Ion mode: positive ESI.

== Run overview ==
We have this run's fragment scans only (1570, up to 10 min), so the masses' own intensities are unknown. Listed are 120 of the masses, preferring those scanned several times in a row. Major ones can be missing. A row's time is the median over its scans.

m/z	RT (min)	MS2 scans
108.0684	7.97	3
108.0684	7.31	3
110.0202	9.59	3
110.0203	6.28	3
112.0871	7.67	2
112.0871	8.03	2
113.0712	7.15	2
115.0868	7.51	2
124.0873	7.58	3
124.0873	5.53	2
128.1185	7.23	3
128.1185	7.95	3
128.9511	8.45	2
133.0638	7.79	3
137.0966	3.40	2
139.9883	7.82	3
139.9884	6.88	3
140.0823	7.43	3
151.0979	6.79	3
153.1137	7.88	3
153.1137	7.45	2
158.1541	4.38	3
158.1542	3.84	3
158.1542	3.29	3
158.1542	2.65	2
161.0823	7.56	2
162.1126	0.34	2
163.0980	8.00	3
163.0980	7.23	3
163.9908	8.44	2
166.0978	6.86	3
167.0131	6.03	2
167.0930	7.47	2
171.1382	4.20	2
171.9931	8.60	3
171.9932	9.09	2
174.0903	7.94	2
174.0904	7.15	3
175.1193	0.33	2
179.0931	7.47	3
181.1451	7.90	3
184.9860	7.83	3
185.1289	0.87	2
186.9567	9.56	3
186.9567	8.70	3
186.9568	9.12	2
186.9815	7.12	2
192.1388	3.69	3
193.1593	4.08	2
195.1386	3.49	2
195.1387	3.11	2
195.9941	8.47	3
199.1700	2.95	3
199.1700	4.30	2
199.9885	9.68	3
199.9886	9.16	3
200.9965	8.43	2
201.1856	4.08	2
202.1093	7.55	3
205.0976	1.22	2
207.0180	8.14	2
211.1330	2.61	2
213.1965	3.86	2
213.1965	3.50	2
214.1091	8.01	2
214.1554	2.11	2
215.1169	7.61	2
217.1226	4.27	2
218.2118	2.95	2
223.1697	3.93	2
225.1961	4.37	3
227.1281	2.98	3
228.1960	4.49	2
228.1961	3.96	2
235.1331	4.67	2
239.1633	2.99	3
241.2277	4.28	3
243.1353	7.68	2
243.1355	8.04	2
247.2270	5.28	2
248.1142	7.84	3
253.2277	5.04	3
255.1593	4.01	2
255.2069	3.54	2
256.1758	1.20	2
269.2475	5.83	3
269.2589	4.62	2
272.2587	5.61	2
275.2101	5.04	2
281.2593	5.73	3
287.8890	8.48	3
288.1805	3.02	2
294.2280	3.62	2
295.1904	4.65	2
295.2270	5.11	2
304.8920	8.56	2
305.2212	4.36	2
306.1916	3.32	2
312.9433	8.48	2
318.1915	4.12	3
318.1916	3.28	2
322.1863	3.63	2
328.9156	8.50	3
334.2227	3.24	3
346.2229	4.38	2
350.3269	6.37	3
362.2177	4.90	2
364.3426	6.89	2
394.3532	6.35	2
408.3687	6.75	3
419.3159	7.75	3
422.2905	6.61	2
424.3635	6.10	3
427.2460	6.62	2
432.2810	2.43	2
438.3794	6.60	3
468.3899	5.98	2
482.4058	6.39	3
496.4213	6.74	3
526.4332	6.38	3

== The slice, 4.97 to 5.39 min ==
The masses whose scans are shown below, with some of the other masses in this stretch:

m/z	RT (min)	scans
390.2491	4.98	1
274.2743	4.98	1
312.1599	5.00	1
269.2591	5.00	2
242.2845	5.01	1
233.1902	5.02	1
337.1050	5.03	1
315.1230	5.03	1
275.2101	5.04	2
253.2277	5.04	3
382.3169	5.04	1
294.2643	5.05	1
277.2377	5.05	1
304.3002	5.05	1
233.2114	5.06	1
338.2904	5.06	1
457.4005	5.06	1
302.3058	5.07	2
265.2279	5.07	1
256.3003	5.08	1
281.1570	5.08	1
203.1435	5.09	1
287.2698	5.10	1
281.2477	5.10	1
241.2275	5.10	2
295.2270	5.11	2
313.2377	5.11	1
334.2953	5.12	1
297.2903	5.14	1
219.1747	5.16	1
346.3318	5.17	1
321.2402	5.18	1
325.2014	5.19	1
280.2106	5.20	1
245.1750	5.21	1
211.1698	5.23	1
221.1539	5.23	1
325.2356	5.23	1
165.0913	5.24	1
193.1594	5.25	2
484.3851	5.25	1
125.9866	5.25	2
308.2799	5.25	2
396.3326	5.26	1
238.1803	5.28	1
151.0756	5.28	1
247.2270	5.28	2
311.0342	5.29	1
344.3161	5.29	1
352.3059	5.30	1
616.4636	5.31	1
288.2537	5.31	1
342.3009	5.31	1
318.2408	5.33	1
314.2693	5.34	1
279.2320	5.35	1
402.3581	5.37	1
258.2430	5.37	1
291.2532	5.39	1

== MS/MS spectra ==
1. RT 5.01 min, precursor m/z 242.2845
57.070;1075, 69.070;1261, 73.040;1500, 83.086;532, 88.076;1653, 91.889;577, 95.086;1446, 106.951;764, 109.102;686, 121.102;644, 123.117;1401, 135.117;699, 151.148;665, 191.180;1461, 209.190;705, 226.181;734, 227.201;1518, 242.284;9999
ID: Ion formula probably C16H36N+.

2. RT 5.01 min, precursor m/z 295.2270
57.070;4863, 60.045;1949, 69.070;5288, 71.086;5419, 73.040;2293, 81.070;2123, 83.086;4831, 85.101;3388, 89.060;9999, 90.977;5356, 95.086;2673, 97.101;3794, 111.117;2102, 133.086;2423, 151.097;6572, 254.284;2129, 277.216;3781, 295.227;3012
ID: Composition C18H31O3+; not identified further.
Peaks:
- 57.070 C4H9+
- 69.070 C5H9+
- 71.086 C5H11+
- 81.070 C6H9+
- 83.086 C6H11+
- 85.101 C6H13+
- 95.086 C7H11+
- 97.101 C7H13+
- 111.117 C8H15+
- 277.216 C18H29O2+
- 295.227 C18H31O3+ (precursor)

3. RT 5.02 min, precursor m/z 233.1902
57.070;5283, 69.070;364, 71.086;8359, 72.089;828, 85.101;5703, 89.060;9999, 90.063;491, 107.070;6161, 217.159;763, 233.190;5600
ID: Ion formula probably C16H25O+.
Structure candidates for C16H24O [M+H]+, most likely first:
- 1-(3,5-ditert-butylphenyl)ethanone, CC(=O)c1cc(C(C)(C)C)cc(C(C)(C)C)c1 0.10
- none of these 0.90
Peaks:
- 57.070 C4H9+
- 71.086 C5H11+
- 85.101 C6H13+
- 217.159 C15H21O+
- 233.190 C16H25O+ (precursor)

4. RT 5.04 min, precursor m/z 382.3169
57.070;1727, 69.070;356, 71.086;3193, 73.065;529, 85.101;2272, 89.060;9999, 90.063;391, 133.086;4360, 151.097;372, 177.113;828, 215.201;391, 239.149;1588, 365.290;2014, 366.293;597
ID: Tentatively 3,6,9,12,15-Pentaoxatetracosan-1-ol, CCCCCCCCCOCCOCCOCCOCCOCCO or a related isomer (C19H40O6, [M+NH4]+). Class: Organooxygen compounds.
Structure candidates for C19H40O6 [M+NH4]+, most likely first:
- 3,6,9,12,15-Pentaoxatetracosan-1-ol, CCCCCCCCCOCCOCCOCCOCCOCCO 0.37
- CCC(C)CCCCCOCCOCCOCCOCCOCCO 0.07
- CCCCCCC(C)COCCOCCOCCOCCOCCO 0.07
- CCCC(C)CCCCOCCOCCOCCOCCOCCO 0.05
- CCCCCC(C)CCOCCOCCOCCOCCOCCO 0.05
- none of these 0.39
Peaks:
- 57.070 C4H9+
- 71.086 C5H11+
- 73.065 C4H9O+
- 85.101 C6H13+
- 89.060 C4H9O2+
- 133.086 C6H13O3+
- 177.113 C8H17O4+
- 239.149 C10H23O6+
- 365.290 C19H41O6+

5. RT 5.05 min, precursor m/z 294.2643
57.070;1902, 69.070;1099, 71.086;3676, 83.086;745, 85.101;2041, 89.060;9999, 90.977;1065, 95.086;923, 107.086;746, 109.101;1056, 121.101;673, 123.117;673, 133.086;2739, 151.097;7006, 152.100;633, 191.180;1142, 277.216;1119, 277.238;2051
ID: Ion C15H36NO4+, likely [M+NH4]+ of C15H32O4; structure open.
Structure candidates for C15H32O4 [M+NH4]+, most likely first:
- 2-[2-(2-nonoxyethoxy)ethoxy]ethanol, CCCCCCCCCOCCOCCOCCO 0.49
- 2-[2-[2-(7-methyloctoxy)ethoxy]ethoxy]ethanol, CC(C)CCCCCCOCCOCCOCCO 0.04
- 2-[2-[2-(6-methyloctoxy)ethoxy]ethoxy]ethanol, CCC(C)CCCCCOCCOCCOCCO 0.04
- none of these 0.43
Peaks:
- 57.070 C4H9+
- 69.070 C5H9+
- 71.086 C5H11+
- 83.086 C6H11+
- 85.101 C6H13+
- 95.086 C7H11+
- 107.086 C8H11+
- 109.101 C8H13+
- 121.101 C9H13+
- 123.117 C9H15+
- 151.097 C6H15O4+
- 191.180 C14H23+
- 277.238 C15H33O4+

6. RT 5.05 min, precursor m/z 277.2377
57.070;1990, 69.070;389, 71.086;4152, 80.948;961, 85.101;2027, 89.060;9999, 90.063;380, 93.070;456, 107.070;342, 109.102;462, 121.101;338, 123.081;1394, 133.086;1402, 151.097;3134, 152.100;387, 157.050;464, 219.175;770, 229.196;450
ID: Elutes with scan 5, and together they fit one molecule, C15H32O4, as [M+NH4]+ there and [M+H]+ here. [M+H]+ of C15H32O4; best candidate, uncertain: 2-[2-(2-nonoxyethoxy)ethoxy]ethanol, CCCCCCCCCOCCOCCOCCO. Class: Organooxygen compounds.
Structure candidates for C15H32O4 [M+H]+, most likely first:
- 2-[2-(2-nonoxyethoxy)ethoxy]ethanol, CCCCCCCCCOCCOCCOCCO 0.63
- none of these 0.37
Peaks:
- 57.070 C4H9+
- 71.086 C5H11+
- 85.101 C6H13+
- 93.070 C7H9+
- 109.102 C8H13+
- 123.081 C8H11O+
- 151.097 C6H15O4+

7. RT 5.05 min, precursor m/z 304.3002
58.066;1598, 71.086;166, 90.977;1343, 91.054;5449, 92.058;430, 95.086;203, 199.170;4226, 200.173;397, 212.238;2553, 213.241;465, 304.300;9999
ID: Likely Benzododecinium, CCCCCCCCCCCC[N+](C)(C)Cc1ccccc1 or a close isomer (C21H38N, [M]+). Class: Benzene and substituted derivatives.
Peaks:
- 58.066 C3H8N+
- 91.054 C7H7+
- 212.238 C14H30N+
- 304.300 C21H38N+ (precursor)

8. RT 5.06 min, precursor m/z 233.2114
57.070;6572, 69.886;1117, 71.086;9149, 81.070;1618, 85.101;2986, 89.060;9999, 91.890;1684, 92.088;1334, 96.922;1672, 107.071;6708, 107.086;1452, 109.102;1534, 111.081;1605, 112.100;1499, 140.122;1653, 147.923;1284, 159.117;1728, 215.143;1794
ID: [M+H]+ of C13H28O3; best candidate, uncertain: 2-(2-nonoxyethoxy)ethanol, CCCCCCCCCOCCOCCO. Class: Organooxygen compounds.
Structure candidates for C13H28O3 [M+H]+, most likely first:
- 2-(2-nonoxyethoxy)ethanol, CCCCCCCCCOCCOCCO 0.54
- 2-[2-(7-methyloctoxy)ethoxy]ethanol, CC(C)CCCCCCOCCOCCO 0.04
- none of these 0.42
Peaks:
- 57.070 C4H9+
- 71.086 C5H11+
- 81.070 C6H9+
- 85.101 C6H13+
- 107.071 C4H11O3+
- 107.086 C8H11+
- 109.102 C8H13+
- 111.081 C7H11O+

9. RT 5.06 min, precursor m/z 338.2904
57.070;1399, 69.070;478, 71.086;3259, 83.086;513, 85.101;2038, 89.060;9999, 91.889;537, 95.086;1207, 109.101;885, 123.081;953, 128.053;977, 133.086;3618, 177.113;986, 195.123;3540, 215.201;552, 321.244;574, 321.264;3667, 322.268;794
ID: Ion C17H40NO5+, likely [M+NH4]+ of C17H36O5; structure open. Class: Organooxygen compounds.
Structure candidates for C17H36O5 [M+NH4]+, most likely first:
- 2-[2-[2-(2-nonoxyethoxy)ethoxy]ethoxy]ethanol, CCCCCCCCCOCCOCCOCCOCCO 0.29
- 2-[2-[2-[2-(7-methyloctoxy)ethoxy]ethoxy]ethoxy]ethanol, CC(C)CCCCCCOCCOCCOCCOCCO 0.18
- 2-[2-[2-[2-(6-methyloctoxy)ethoxy]ethoxy]ethoxy]ethanol, CCC(C)CCCCCOCCOCCOCCOCCO 0.09
- none of these 0.44
Peaks:
- 57.070 C4H9+
- 69.070 C5H9+
- 71.086 C5H11+
- 83.086 C6H11+
- 85.101 C6H13+
- 95.086 C7H11+
- 109.101 C8H13+
- 123.081 C8H11O+
- 195.123 C8H19O5+
- 321.264 C17H37O5+

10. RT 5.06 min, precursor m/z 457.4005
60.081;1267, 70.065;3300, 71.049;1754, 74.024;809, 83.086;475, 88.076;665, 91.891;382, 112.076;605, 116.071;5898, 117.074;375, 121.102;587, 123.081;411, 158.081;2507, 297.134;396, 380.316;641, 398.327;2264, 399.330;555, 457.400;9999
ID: Losses from the precursor: C3H9N to 398.327. Ranked ion formulas (unconfirmed): C26H53N2O4+, score 0.50. The first would be C26H52N2O4 as [M+H]+. If C26H53N2O4+: peaks explained: 398.327 C23H44NO4+, 380.316 C23H42NO3+, 158.081 C7H12NO3+, 123.081 C8H11O+, 121.102 C9H13+, 116.071 C5H10NO2+, 112.076 C6H10NO+, 88.076 C4H10NO+, 83.086 C6H11+, 74.024 C2H4NO2+, 71.049 C4H7O+, 70.065 C4H8N+, 60.081 C3H10N+. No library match.

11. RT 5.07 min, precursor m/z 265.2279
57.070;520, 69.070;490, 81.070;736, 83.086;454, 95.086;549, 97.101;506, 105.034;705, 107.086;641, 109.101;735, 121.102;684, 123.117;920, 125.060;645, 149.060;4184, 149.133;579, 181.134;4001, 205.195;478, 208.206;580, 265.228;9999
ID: Ion formula probably C16H29N2O+. The call may need more than this one scan.
Structure candidates for C16H28N2O [M+H]+, most likely first:
- CCCCCCCCCCC(=O)CCn1ccnc1 (in silico) 0.07
- 1-imidazol-1-yltridecan-1-one, CCCCCCCCCCCCC(=O)n1ccnc1 0.06
- none of these 0.87
Peaks:
- 57.070 C4H9+
- 69.070 C5H9+
- 81.070 C6H9+
- 83.086 C6H11+
- 95.086 C7H11+
- 97.101 C7H13+
- 105.034 C7H5O+
- 107.086 C8H11+
- 109.101 C8H13+
- 121.102 C9H13+
- 123.117 C9H15+
- 149.133 C11H17+
- 181.134 C10H17N2O+
- 205.195 C15H25+
- 208.206 C14H26N+
- 265.228 C16H29N2O+ (precursor)

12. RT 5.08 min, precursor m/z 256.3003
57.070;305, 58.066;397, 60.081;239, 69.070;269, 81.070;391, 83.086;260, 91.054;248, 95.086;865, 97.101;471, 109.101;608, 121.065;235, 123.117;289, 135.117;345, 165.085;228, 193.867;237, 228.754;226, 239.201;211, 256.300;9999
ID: Ion formula probably C17H38N+.

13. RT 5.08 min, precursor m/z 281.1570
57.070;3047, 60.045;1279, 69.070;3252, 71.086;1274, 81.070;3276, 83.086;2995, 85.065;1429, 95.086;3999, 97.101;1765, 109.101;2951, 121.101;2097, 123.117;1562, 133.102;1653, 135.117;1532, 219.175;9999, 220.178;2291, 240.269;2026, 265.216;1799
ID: Low-mass fragments fit 135.117 C10H15+, 133.102 C10H13+, 123.117 C9H15+, 121.101 C9H13+, 109.101 C8H13+, 97.101 C7H13+, 95.086 C7H11+, 85.065 C5H9O+, 83.086 C6H11+, 81.070 C6H9+, 71.086 C5H11+, 69.070 C5H9+, 60.045 C2H6NO+, 57.070 C4H9+. Formula: undetermined. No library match.

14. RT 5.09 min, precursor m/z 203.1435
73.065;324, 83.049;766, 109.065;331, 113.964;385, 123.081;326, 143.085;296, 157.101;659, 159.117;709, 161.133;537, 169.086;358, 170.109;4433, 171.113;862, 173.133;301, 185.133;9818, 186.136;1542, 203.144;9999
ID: Composition C14H19O+; not identified further.
Peaks:
- 83.049 C5H7O+
- 157.101 C12H13+
- 159.117 C12H15+
- 161.133 C12H17+
- 170.109 C13H14+•
- 185.133 C14H17+
- 203.144 C14H19O+ (precursor)

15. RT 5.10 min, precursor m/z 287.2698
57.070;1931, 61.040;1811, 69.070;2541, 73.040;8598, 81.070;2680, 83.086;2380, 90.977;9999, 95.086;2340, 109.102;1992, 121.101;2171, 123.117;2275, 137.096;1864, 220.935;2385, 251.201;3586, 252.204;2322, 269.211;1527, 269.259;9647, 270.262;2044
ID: Ion C16H35N2O2+, likely [M+H]+ of C16H34N2O2; structure open.
Peaks:
- 57.070 C4H9+
- 69.070 C5H9+
- 73.040 C2H5N2O+
- 81.070 C6H9+
- 83.086 C6H11+
- 95.086 C7H11+
- 109.102 C8H13+
- 121.101 C9H13+
- 123.117 C9H15+
- 137.096 C9H13O+
- 269.259 C16H33N2O+

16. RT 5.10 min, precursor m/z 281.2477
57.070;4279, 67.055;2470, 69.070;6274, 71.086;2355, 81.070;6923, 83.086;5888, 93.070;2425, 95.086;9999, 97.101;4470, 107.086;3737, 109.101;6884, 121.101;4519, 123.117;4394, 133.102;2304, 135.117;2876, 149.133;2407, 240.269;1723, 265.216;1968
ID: Composition C18H33O2+; not identified further. Class: Fatty Acyls.
Peaks:
- 57.070 C4H9+
- 67.055 C5H7+
- 69.070 C5H9+
- 71.086 C5H11+
- 81.070 C6H9+
- 83.086 C6H11+
- 93.070 C7H9+
- 95.086 C7H11+
- 97.101 C7H13+
- 107.086 C8H11+
- 109.101 C8H13+
- 121.101 C9H13+
- 123.117 C9H15+
- 133.102 C10H13+
- 135.117 C10H15+
- 149.133 C11H17+
- 265.216 C17H29O2+

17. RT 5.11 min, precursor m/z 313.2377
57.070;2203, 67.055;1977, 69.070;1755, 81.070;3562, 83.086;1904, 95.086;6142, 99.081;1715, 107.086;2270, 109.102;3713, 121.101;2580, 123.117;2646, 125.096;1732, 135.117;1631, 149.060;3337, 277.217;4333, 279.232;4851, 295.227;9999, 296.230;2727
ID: Tentatively the lipid FA 18:2;O2 (C18H32O4, [M+H]+).
Peaks:
- 57.070 C4H9+
- 67.055 C5H7+
- 69.070 C5H9+
- 81.070 C6H9+
- 83.086 C6H11+
- 95.086 C7H11+
- 99.081 C6H11O+
- 107.086 C8H11+
- 109.102 C8H13+
- 121.101 C9H13+
- 123.117 C9H15+
- 125.096 C8H13O+
- 135.117 C10H15+
- 149.060 C9H9O2+
- 277.217 C18H29O2+
- 295.227 C18H31O3+

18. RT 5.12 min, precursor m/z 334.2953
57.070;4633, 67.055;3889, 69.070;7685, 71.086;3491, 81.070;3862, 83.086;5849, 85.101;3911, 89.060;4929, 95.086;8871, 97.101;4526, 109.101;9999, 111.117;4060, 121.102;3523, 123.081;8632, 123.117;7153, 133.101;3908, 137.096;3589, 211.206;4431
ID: Ion formula probably C18H40NO4+. Class: Fatty Acyls.
Peaks:
- 57.070 C4H9+
- 67.055 C5H7+
- 69.070 C5H9+
- 71.086 C5H11+
- 81.070 C6H9+
- 83.086 C6H11+
- 85.101 C6H13+
- 95.086 C7H11+
- 97.101 C7H13+
- 109.101 C8H13+
- 111.117 C8H15+
- 121.102 C9H13+
- 123.081 C8H11O+
- 123.117 C9H15+
- 133.101 C10H13+
- 137.096 C9H13O+

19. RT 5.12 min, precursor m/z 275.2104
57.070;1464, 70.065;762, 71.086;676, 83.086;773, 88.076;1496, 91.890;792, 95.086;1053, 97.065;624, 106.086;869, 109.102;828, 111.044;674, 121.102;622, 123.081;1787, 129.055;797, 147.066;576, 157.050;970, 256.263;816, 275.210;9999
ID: Ion formula probably C15H28N2NaO+. Another ion of the same compound would help confirm this.
Peaks:
- 57.070 C4H9+
- 70.065 C4H8N+
- 71.086 C5H11+
- 83.086 C6H11+
- 88.076 C4H10NO+
- 95.086 C7H11+
- 97.065 C6H9O+
- 109.102 C8H13+
- 121.102 C9H13+
- 123.081 C8H11O+
- 275.210 C15H28N2NaO+ (precursor)

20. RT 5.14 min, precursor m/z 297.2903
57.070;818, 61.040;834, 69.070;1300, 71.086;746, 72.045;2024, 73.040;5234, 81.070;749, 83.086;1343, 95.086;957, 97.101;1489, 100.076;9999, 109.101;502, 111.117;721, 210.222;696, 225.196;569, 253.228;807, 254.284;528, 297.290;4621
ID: Tentatively [(Z)-heptadec-8-enyl]urea, CCCCCCCCC=CCCCCCCCNC(N)=O or a related isomer (C18H36N2O, [M+H]+).
Peaks:
- 57.070 C4H9+
- 69.070 C5H9+
- 71.086 C5H11+
- 72.045 C3H6NO+
- 73.040 C2H5N2O+
- 81.070 C6H9+
- 83.086 C6H11+
- 95.086 C7H11+
- 97.101 C7H13+
- 100.076 C5H10NO+
- 109.101 C8H13+
- 111.117 C8H15+
- 210.222 C14H28N+
- 225.196 C13H25N2O+
- 253.228 C15H29N2O+
- 254.284 C17H36N+
- 297.290 C18H37N2O+ (precursor)

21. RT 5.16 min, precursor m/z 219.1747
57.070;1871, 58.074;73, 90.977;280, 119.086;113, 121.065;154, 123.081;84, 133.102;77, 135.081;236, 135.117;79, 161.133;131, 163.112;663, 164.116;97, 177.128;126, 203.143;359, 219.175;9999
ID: Composition C15H23O+; not identified further.
Peaks:
- 57.070 C4H9+
- 119.086 C9H11+
- 121.065 C8H9O+
- 123.081 C8H11O+
- 133.102 C10H13+
- 135.081 C9H11O+
- 135.117 C10H15+
- 161.133 C12H17+
- 163.112 C11H15O+
- 177.128 C12H17O+
- 203.143 C14H19O+
- 219.175 C15H23O+ (precursor)

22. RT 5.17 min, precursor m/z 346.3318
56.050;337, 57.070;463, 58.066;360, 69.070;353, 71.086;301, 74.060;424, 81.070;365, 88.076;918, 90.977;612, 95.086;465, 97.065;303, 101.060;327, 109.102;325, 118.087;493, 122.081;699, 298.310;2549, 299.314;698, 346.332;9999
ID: Composition C20H44NO3+; not identified further. Class: Organonitrogen compounds.
Peaks:
- 56.050 C3H6N+
- 57.070 C4H9+
- 58.066 C3H8N+
- 69.070 C5H9+
- 71.086 C5H11+
- 74.060 C3H8NO+
- 81.070 C6H9+
- 88.076 C4H10NO+
- 95.086 C7H11+
- 97.065 C6H9O+
- 101.060 C5H9O2+
- 109.102 C8H13+
- 118.087 C5H12NO2+
- 122.081 C4H12NO3+
- 298.310 C19H40NO+
- 346.332 C20H44NO3+ (precursor)

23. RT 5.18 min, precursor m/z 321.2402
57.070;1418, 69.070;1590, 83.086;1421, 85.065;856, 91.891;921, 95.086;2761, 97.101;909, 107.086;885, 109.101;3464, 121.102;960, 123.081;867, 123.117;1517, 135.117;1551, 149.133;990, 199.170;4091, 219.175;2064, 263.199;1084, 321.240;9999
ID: Low-mass fragments fit 123.117 C9H15+, 121.102 C9H13+, 109.101 C8H13+, 107.086 C8H11+, 97.101 C7H13+, 95.086 C7H11+, 85.065 C5H9O+, 83.086 C6H11+, 69.070 C5H9+, 57.070 C4H9+. Ranked ion formulas (unconfirmed): C18H34NaO3+, score 0.13. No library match.

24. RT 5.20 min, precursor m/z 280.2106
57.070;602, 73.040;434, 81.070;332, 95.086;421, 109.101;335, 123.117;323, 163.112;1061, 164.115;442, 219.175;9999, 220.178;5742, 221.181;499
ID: Ion C16H27N2O2+, likely [M+H]+ of C16H26N2O2; structure open. What was isolated is the M+1 isotope of that ion.

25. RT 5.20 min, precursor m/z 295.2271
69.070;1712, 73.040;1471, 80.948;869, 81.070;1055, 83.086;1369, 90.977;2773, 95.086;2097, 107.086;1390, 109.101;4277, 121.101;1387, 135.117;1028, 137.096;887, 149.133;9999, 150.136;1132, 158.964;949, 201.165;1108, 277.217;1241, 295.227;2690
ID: Appears at about the same time as scan 17, and together they fit one molecule, C18H32O4, as [M+H]+ there and [M+H-H2O]+ here. That would make the ion C18H31O3+.
Peaks:
- 69.070 C5H9+
- 81.070 C6H9+
- 83.086 C6H11+
- 95.086 C7H11+
- 107.086 C8H11+
- 109.101 C8H13+
- 121.101 C9H13+
- 135.117 C10H15+
- 137.096 C9H13O+
- 149.133 C11H17+
- 201.165 C15H21+
- 277.217 C18H29O2+
- 295.227 C18H31O3+ (precursor)

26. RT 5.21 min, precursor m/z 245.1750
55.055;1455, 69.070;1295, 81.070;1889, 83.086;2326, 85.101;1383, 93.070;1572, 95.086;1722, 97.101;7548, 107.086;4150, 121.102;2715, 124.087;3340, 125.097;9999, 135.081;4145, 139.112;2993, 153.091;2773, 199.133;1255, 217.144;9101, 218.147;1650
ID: Tentative: Diethyl azelate (C13H24O4, [M+H]+), CCOC(=O)CCCCCCCC(=O)OCC, or a close isomer. (Lipids and lipid-like molecules > Fatty Acyls).
Peaks:
- 81.070 C6H9+
- 83.086 C6H11+
- 93.070 C7H9+
- 95.086 C7H11+
- 97.101 C7H13+
- 107.086 C8H11+
- 125.097 C8H13O+
- 199.133 C11H19O3+
- 217.144 C11H21O4+

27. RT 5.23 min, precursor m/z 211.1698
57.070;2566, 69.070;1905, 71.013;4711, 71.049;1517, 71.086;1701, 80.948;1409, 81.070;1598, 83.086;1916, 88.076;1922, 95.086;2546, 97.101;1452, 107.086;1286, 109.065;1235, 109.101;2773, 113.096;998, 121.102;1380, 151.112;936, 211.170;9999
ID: Ion C13H23O2+, likely [M+H]+ of C13H22O2; structure open.
Peaks:
- 57.070 C4H9+
- 69.070 C5H9+
- 71.013 C3H3O2+
- 71.049 C4H7O+
- 71.086 C5H11+
- 81.070 C6H9+
- 83.086 C6H11+
- 95.086 C7H11+
- 97.101 C7H13+
- 107.086 C8H11+
- 109.065 C7H9O+
- 109.101 C8H13+
- 113.096 C7H13O+
- 121.102 C9H13+
- 151.112 C10H15O+
- 211.170 C13H23O2+ (precursor)

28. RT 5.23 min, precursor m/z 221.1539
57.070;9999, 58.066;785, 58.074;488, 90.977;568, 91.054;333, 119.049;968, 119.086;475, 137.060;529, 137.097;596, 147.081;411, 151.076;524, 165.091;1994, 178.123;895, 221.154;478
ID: Likely 2,6-Di-tert-butyl-1,4-benzoquinone, CC(C)(C)C1=CC(=O)C=C(C(C)(C)C)C1=O (C14H20O2, [M+H]+).
Structure candidates for C14H20O2 [M+H]+, most likely first:
- 2,6-Di-tert-butyl-1,4-benzoquinone, CC(C)(C)C1=CC(=O)C=C(C(C)(C)C)C1=O 0.83
- CC(C)(C)C1=CC(=O)C(C(C)(C)C)=CC1=O 0.07
- none of these 0.10
Peaks:
- 57.070 C4H9+
- 119.049 C8H7O+
- 119.086 C9H11+
- 137.060 C8H9O2+
- 137.097 C9H13O+
- 147.081 C10H11O+
- 151.076 C9H11O2+
- 165.091 C10H13O2+
- 221.154 C14H21O2+ (precursor)

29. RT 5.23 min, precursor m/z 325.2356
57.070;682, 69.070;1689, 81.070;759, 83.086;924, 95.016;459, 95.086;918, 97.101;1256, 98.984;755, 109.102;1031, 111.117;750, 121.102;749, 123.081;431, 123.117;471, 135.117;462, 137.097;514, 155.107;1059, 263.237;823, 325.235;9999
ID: Low-mass fragments fit 123.117 C9H15+, 123.081 C8H11O+, 121.102 C9H13+, 111.117 C8H15+, 109.102 C8H13+, 97.101 C7H13+, 95.086 C7H11+, 83.086 C6H11+, 81.070 C6H9+, 69.070 C5H9+, 57.070 C4H9+. Formula: undetermined. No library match.

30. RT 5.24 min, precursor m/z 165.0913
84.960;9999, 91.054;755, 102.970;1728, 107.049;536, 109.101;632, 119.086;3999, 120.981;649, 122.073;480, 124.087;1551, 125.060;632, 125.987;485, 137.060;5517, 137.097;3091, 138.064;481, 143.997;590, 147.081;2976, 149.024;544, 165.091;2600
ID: Composition C10H13O2+; not identified further. Possibly formed in the source.
Peaks:
- 91.054 C7H7+
- 107.049 C7H7O+
- 109.101 C8H13+
- 119.086 C9H11+
- 125.060 C7H9O2+
- 137.060 C8H9O2+
- 137.097 C9H13O+
- 147.081 C10H11O+
- 165.091 C10H13O2+ (precursor)

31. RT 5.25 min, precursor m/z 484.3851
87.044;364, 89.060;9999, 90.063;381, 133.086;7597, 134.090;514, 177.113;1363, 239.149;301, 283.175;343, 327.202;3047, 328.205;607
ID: Tentatively CCCCCCCCCCOCCOCCOCCOCCOCCOCCOCCO or a related isomer (C24H50O8, [M+NH4]+). Class: Organooxygen compounds.
Peaks:
- 89.060 C4H9O2+
- 133.086 C6H13O3+
- 177.113 C8H17O4+
- 327.202 C14H31O8+

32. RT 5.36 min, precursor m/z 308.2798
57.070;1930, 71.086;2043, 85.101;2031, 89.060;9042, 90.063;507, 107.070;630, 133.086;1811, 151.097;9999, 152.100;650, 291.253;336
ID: Ion C16H38NO4+, likely [M+NH4]+ of C16H34O4; structure open. Class: Organooxygen compounds.
Structure candidates for C16H34O4 [M+NH4]+, most likely first:
- 2-[2-(2-decoxyethoxy)ethoxy]ethanol, CCCCCCCCCCOCCOCCOCCO 0.49
- 2-[2-[2-(8-methylnonoxy)ethoxy]ethoxy]ethanol, CC(C)CCCCCCCOCCOCCOCCO 0.14
- 2-[2-[2-(3-methylnonoxy)ethoxy]ethoxy]ethanol, CCCCCCC(C)CCOCCOCCOCCO 0.06
- 2-[2-[2-(7-methylnonoxy)ethoxy]ethoxy]ethanol, CCC(C)CCCCCCOCCOCCOCCO 0.04
- none of these 0.27
Peaks:
- 57.070 C4H9+
- 71.086 C5H11+
- 85.101 C6H13+
- 107.070 C4H11O3+
- 151.097 C6H15O4+

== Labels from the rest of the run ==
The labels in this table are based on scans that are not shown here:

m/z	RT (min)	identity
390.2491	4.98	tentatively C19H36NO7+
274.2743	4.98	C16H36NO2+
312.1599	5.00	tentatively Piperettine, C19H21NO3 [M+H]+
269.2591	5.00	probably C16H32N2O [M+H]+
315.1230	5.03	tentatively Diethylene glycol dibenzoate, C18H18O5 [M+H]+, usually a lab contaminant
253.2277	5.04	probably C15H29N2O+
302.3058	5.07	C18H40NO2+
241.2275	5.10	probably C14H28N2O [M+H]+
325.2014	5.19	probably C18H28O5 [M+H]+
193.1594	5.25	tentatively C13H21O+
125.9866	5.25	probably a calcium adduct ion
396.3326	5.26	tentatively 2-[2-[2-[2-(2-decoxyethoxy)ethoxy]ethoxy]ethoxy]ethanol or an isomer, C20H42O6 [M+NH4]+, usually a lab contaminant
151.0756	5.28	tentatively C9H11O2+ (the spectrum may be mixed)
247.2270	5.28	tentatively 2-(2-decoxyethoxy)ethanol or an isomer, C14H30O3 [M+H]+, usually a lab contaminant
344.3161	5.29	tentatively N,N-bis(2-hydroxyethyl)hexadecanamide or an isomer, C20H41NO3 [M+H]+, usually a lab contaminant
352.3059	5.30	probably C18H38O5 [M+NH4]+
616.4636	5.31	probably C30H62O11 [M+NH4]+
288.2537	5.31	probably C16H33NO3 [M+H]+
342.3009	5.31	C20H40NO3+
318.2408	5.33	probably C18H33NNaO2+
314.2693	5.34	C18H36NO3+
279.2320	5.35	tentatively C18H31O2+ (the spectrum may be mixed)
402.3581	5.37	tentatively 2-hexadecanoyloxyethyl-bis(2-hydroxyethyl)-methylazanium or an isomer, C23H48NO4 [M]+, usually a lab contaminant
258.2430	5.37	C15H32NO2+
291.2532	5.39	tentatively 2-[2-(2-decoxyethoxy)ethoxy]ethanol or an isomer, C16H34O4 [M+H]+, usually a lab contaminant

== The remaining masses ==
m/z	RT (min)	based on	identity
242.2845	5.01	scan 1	tentatively C16H36N+
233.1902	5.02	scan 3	tentatively C16H25O+
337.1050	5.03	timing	probably [M+Na]+ of the molecule that gives 315.1230 (tentatively Diethylene glycol dibenzoate), usually a lab contaminant
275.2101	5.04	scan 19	tentatively C15H28N2NaO+
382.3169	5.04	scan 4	tentatively 3,6,9,12,15-Pentaoxatetracosan-1-ol or an isomer, C19H40O6 [M+NH4]+, usually a lab contaminant
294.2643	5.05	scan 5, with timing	probably [M+NH4]+ of the molecule that gives 277.2377 (tentatively 2-[2-(2-nonoxyethoxy)ethoxy]ethanol), usually a lab contaminant
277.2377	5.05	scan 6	tentatively 2-[2-(2-nonoxyethoxy)ethoxy]ethanol, C15H32O4 [M+H]+, usually a lab contaminant
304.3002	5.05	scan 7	likely Benzododecinium or an isomer, C21H38N [M]+, usually a lab contaminant
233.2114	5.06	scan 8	tentatively 2-(2-nonoxyethoxy)ethanol, C13H28O3 [M+H]+, usually a lab contaminant
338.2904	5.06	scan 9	probably C17H36O5 [M+NH4]+
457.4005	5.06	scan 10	unknown
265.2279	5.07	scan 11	tentatively C16H29N2O+
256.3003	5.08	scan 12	tentatively C17H38N+
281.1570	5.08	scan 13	unknown
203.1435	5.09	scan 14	C14H19O+
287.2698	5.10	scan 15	probably C16H34N2O2 [M+H]+
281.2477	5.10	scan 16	C18H33O2+
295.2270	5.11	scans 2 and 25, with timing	probably [M+H-H2O]+ of the molecule that gives 313.2377 (tentatively FA 18:2;O2)
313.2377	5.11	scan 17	tentatively FA 18:2;O2, C18H32O4 [M+H]+
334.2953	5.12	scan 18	tentatively C18H40NO4+
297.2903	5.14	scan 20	tentatively [(Z)-heptadec-8-enyl]urea or an isomer, C18H36N2O [M+H]+
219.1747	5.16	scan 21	C15H23O+
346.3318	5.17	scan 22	C20H44NO3+
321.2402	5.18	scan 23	unknown
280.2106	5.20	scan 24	perhaps an isotope peak of C16H27N2O2+
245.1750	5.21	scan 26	tentatively Diethyl azelate or an isomer, C13H24O4 [M+H]+, usually a lab contaminant
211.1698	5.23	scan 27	probably C13H22O2 [M+H]+
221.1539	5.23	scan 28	likely 2,6-Di-tert-butyl-1,4-benzoquinone, C14H20O2 [M+H]+, usually a lab contaminant
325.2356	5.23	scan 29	unknown
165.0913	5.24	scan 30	C10H13O2+
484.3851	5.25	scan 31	tentatively CCCCCCCCCCOCCOCCOCCOCCOCCOCCOCCO or an isomer, C24H50O8 [M+NH4]+, usually a lab contaminant
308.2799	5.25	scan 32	probably C16H34O4 [M+NH4]+
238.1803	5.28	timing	probably [M+NH4]+ of the molecule that gives 221.1539 (likely 2,6-Di-tert-butyl-1,4-benzoquinone), usually a lab contaminant
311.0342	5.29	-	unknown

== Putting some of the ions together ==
- At 5.03 min, 2 masses probably come from one molecule, tentatively Diethylene glycol dibenzoate (C18H18O5), usually a lab contaminant: 315.1230 [M+H]+ and 337.1050 [M+Na]+.
- At 5.05 min, 2 masses probably come from one molecule, tentatively 2-[2-(2-nonoxyethoxy)ethoxy]ethanol (C15H32O4), usually a lab contaminant: 277.2377 [M+H]+ and 294.2643 [M+NH4]+.
- At 5.11 min, 2 masses probably come from one molecule, tentatively FA 18:2;O2 (C18H32O4): 313.2377 [M+H]+ and 295.2270 [M+H-H2O]+.
- At 5.23 min, 2 masses probably come from one molecule, likely 2,6-Di-tert-butyl-1,4-benzoquinone (C14H20O2), usually a lab contaminant: 221.1539 [M+H]+ and 238.1803 [M+NH4]+.